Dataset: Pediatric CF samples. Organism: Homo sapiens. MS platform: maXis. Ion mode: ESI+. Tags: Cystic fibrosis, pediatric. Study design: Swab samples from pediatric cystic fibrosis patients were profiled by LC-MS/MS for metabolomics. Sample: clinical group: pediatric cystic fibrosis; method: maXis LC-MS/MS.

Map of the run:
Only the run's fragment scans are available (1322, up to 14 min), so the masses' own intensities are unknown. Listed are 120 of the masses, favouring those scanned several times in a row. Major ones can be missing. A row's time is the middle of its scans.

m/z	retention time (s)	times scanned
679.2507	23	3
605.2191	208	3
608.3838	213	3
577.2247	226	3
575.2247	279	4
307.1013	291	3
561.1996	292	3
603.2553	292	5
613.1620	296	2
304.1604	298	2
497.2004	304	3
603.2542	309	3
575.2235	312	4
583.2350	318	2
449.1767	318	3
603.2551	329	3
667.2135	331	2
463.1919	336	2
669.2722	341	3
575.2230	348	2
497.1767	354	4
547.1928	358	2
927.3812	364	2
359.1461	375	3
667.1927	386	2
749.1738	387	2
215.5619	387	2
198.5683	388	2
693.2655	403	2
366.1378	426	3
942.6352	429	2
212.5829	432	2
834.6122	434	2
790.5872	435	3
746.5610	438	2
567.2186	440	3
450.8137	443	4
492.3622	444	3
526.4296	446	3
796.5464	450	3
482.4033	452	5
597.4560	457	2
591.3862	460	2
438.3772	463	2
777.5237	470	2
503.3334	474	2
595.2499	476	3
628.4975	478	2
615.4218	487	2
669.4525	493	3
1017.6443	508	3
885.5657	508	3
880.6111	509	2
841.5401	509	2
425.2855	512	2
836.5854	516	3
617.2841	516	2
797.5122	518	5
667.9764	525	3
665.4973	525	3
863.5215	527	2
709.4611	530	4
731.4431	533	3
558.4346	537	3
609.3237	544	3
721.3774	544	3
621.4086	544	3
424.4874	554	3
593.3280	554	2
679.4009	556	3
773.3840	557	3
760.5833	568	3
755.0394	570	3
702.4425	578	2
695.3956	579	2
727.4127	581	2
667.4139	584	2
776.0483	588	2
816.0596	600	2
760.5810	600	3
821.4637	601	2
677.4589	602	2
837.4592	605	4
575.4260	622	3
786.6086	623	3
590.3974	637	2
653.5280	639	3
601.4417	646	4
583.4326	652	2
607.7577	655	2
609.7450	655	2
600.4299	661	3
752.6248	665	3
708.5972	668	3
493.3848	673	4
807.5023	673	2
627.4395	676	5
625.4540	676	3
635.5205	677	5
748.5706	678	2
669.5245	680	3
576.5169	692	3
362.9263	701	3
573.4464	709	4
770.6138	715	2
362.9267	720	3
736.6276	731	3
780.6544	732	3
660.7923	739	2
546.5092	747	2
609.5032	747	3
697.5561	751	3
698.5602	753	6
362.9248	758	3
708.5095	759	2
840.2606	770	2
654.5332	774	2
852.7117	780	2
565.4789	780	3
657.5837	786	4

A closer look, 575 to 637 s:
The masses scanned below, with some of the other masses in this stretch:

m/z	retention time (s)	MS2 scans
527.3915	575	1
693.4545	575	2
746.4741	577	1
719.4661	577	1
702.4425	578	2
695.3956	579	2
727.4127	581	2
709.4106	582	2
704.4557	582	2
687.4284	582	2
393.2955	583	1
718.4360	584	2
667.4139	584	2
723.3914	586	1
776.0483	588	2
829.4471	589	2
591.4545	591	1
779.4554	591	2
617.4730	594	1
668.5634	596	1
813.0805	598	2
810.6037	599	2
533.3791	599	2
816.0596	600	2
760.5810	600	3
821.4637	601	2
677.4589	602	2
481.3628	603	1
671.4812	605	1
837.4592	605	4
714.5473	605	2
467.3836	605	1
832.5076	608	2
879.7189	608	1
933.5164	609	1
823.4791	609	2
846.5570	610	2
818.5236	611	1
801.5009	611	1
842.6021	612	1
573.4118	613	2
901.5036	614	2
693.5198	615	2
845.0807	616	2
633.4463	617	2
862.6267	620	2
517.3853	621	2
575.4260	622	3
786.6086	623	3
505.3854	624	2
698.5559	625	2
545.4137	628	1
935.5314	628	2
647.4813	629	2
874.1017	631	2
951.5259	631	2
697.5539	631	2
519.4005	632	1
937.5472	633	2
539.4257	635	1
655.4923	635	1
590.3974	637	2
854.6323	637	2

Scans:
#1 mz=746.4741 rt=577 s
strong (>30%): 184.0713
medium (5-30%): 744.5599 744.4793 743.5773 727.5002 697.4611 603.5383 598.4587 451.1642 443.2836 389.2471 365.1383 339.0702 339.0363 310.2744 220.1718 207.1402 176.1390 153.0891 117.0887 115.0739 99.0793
Level 3: PC 34:8 | C42H68NO8P | [M+H]+.
Fragment ions: 99.0793 C6H11O+ | 310.2744 C19H36NO2+ | 365.1383 C22H21O5+ | 389.2471 C27H33O2+

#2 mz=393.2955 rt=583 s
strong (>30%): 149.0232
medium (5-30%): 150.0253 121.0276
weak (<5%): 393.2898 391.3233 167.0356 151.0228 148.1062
Ion formula probably C22H42NaO4+. This spectrum alone may not be enough to confirm it.

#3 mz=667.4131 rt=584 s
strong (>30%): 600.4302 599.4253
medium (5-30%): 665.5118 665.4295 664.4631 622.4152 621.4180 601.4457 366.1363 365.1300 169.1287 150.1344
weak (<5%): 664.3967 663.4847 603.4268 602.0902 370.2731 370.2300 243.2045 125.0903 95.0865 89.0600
Ion formula probably C38H60NaO8+. This scan alone may not settle the call.
Fragment ions: 603.4268 C36H59O7+

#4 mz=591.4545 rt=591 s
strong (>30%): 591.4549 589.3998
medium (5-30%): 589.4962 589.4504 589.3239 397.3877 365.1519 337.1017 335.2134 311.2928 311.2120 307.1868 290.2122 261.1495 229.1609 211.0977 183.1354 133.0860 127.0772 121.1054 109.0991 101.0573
Ion formula probably C34H64NaO6+. This scan alone may not settle the call.

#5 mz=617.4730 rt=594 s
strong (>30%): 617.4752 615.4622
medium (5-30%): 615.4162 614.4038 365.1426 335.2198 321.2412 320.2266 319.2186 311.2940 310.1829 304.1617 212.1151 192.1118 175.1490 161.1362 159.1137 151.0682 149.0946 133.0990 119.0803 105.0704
Ion formula probably C36H66NaO6+. This scan alone may not settle the call.

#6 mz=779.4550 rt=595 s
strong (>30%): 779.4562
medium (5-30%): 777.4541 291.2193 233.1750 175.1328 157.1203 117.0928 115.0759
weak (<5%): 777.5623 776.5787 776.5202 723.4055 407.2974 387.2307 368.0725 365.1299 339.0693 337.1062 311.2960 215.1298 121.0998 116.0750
Ion formula probably C44H69NaO8P+. This ion alone may not settle the call.

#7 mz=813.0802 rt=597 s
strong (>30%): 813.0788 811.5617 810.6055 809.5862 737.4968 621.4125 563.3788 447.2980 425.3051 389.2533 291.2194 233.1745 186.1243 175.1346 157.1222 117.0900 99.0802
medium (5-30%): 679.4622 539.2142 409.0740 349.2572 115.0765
Fragments with one fitting formula: 157.1222 C9H17O2+, 99.0802 C6H11O+. No formula scored well. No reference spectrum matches.

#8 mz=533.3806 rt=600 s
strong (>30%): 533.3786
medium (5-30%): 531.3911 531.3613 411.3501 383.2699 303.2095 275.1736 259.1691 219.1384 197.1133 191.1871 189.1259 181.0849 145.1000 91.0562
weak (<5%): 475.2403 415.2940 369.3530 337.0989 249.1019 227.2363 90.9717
Ion formula probably C30H54NaO6+. This ion alone may not settle the call.

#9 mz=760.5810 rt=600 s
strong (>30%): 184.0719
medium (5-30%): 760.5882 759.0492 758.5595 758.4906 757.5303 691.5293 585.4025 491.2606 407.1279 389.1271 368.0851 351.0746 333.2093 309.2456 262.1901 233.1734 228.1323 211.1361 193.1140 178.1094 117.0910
Level 3: PC 34:1 | C42H82NO8P | [M+H]+.
Fragment ions: 117.0910 C6H13O2+ | 184.0719 C5H15NO4P+ | 233.1734 C12H25O4+ | 760.5882 C42H83NO8P+ precursor

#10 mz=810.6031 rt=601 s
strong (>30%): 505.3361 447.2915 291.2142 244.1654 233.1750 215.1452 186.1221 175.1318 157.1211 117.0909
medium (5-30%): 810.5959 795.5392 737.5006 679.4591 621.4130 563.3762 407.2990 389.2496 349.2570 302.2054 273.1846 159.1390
A weak lead: PC 38:4, C46H84NO8P, [M+H]+. This scan alone may not settle the call.
Fragment ions: 117.0909 C6H13O2+ | 157.1211 C9H17O2+ | 175.1318 C9H19O3+ | 233.1750 C12H25O4+ | 273.1846 C18H25O2+ | 291.2142 C15H31O5+ | 621.4130 C35H60NO6P+•

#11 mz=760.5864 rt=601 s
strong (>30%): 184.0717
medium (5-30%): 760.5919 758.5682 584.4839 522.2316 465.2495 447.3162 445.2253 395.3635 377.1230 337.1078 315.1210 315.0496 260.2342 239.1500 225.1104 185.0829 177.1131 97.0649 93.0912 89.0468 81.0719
Lipid: PC 34:1 (C42H82NO8P, [M+H]+).
Fragment ions: 97.0649 C6H9O+ | 225.1104 C12H17O4+ | 760.5919 C42H83NO8P+ precursor

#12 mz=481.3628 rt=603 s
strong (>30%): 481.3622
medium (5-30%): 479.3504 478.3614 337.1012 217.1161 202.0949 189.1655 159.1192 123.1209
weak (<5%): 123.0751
Ion formula probably C30H50NaO3+. This ion alone may not settle the call.

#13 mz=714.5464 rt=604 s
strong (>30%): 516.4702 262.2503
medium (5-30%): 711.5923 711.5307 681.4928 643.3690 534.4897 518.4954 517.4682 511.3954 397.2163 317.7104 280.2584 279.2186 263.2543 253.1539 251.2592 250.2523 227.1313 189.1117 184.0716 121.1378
Ion formula probably C40H76NO9+.

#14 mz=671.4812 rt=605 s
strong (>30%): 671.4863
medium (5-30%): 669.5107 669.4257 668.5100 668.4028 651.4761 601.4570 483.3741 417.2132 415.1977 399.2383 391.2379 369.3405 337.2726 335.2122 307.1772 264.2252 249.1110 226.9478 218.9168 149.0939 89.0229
Losses from the precursor: HF to 651.4761. Fragments with one fitting formula: 89.0229 C3H5O3+. No formula scored well. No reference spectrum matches.

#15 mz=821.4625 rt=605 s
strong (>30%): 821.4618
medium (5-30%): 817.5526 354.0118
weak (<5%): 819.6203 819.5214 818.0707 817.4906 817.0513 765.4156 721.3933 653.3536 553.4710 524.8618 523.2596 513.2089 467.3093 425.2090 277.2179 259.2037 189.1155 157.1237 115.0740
Ion formula probably C42H70NaO14+. This scan alone may not settle the call.

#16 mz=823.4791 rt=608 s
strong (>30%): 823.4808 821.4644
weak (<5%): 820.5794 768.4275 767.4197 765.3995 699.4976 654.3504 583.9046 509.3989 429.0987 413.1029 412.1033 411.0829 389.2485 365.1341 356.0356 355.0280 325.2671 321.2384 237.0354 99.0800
Ion formula probably C42H72NaO14+. This scan alone may not settle the call.

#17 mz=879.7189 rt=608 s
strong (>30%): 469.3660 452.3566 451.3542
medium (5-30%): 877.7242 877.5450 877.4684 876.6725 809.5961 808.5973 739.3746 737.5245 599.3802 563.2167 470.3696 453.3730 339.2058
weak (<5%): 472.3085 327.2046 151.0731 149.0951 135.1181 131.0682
Ion formula probably C58H96NaO4+. This scan alone may not settle the call.
Fragment ions: 149.0951 C10H13O+ | 151.0731 C7H12NaO2+ | 453.3730 C31H49O2+

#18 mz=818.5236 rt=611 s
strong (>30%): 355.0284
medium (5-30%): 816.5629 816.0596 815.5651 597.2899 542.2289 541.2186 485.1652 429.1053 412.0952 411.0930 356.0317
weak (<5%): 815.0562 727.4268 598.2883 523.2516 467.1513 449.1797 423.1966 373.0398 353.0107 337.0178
Ion formula probably C42H76NO14+. This ion alone may not settle the call.
Fragment ions: 337.0178 C14H9O10+ | 355.0284 C14H11O11+

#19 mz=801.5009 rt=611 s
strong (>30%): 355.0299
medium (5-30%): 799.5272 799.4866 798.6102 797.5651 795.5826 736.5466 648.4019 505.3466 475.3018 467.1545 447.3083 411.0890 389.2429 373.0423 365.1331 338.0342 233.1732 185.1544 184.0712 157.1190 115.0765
Ion formula probably C42H73O14+. This scan alone may not settle the call.

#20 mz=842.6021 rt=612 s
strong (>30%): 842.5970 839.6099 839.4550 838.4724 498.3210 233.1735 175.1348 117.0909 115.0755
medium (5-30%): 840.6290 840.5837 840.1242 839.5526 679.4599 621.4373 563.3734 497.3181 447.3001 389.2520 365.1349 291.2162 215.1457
Fragments with one fitting formula: 117.0909 C6H13O2+, 115.0755 C6H11O2+. No formula scored well. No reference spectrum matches.

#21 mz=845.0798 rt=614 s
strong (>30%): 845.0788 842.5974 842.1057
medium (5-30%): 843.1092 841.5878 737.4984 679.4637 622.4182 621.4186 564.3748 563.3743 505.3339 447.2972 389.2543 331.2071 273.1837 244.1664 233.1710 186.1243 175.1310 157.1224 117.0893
Fragments with one fitting formula: 157.1224 C9H17O2+. No formula scored well. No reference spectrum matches.

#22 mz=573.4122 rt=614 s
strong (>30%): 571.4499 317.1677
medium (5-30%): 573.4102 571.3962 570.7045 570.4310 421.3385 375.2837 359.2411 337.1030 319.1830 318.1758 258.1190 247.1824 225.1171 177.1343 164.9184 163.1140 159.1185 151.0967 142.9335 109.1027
Ion formula probably C33H58NaO6+. This scan alone may not settle the call. Some main peaks are unassigned, so the spectrum may be mixed.

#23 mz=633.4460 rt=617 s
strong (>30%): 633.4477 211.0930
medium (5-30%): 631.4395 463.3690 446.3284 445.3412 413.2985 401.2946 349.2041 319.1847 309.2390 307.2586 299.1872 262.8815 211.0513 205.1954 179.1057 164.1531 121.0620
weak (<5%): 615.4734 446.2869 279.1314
Ion formula probably C39H62NaO5+. This ion alone may not settle the call.

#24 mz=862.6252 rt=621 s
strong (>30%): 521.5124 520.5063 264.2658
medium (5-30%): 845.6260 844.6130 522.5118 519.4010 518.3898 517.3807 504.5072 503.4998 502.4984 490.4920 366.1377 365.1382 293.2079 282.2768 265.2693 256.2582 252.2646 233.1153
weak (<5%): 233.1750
Probably Hex2Cer 34:1;O2, C46H87NO13, as [M+H]+. This scan alone may not settle the call.
Fragment ions: 233.1153 C14H17O3+ | 233.1750 C12H25O4+ | 282.2768 C18H36NO+ | 365.1382 C22H21O5+ | 366.1377 C14H24NO10+ | 502.4984 C34H64NO+ | 520.5063 C34H66NO2+ | 844.6130 C46H86NO12+

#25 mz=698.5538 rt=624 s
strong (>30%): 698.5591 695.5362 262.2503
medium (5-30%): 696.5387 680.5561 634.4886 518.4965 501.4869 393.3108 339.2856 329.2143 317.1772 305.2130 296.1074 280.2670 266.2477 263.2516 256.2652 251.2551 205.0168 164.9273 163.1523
The ion is C40H76NO8+.

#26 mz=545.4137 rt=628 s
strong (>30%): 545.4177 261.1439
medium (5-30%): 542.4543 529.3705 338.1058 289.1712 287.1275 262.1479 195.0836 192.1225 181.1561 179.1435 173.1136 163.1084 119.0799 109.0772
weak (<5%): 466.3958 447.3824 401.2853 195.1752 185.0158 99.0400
Ion formula probably C32H58NaO5+. This scan alone may not settle the call.

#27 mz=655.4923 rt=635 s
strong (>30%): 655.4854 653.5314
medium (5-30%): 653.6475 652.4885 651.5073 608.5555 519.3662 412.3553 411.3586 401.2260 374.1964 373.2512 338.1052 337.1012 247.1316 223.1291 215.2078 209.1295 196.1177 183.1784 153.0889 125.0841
No formula scored well. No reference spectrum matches.

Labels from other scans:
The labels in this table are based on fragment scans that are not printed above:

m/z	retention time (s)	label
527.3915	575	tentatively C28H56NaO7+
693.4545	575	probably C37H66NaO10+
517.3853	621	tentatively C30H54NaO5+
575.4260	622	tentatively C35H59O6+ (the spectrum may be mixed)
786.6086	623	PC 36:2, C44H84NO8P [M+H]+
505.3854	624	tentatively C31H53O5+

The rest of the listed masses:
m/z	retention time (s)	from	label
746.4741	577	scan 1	PC 34:8, C42H68NO8P [M+H]+
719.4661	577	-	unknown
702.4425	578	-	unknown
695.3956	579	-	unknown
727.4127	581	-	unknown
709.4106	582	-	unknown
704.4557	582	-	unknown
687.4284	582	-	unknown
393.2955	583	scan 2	tentatively C22H42NaO4+
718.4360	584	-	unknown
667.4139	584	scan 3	tentatively C38H60NaO8+
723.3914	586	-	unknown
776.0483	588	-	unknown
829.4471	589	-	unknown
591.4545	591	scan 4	tentatively C34H64NaO6+
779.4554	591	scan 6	tentatively C44H69NaO8P+
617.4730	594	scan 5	tentatively C36H66NaO6+
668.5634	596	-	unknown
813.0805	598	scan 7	unknown
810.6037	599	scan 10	tentatively PC 38:4, C46H84NO8P [M+H]+
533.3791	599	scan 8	tentatively C30H54NaO6+
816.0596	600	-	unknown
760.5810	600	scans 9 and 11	PC 34:1, C42H82NO8P [M+H]+
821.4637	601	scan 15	tentatively C42H70NaO14+
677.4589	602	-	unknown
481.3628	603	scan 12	tentatively C30H50NaO3+
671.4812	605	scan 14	unknown
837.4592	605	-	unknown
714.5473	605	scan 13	tentatively C40H76NO9+
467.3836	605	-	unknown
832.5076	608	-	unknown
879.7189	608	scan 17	tentatively C58H96NaO4+
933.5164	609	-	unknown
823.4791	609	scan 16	tentatively C42H72NaO14+
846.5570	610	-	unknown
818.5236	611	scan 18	tentatively C42H76NO14+
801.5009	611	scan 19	tentatively C42H73O14+
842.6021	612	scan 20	unknown
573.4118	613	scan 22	tentatively C33H58NaO6+ (the spectrum may be mixed)
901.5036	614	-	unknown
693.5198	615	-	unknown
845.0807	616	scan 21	unknown
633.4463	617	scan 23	tentatively C39H62NaO5+
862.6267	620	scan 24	likely Hex2Cer 34:1;O2, C46H87NO13 [M+H]+
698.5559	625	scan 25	probably C40H76NO8+
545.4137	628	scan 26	tentatively C32H58NaO5+
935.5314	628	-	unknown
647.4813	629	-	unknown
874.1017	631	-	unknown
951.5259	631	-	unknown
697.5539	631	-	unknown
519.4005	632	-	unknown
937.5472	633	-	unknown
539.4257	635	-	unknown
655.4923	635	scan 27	unknown
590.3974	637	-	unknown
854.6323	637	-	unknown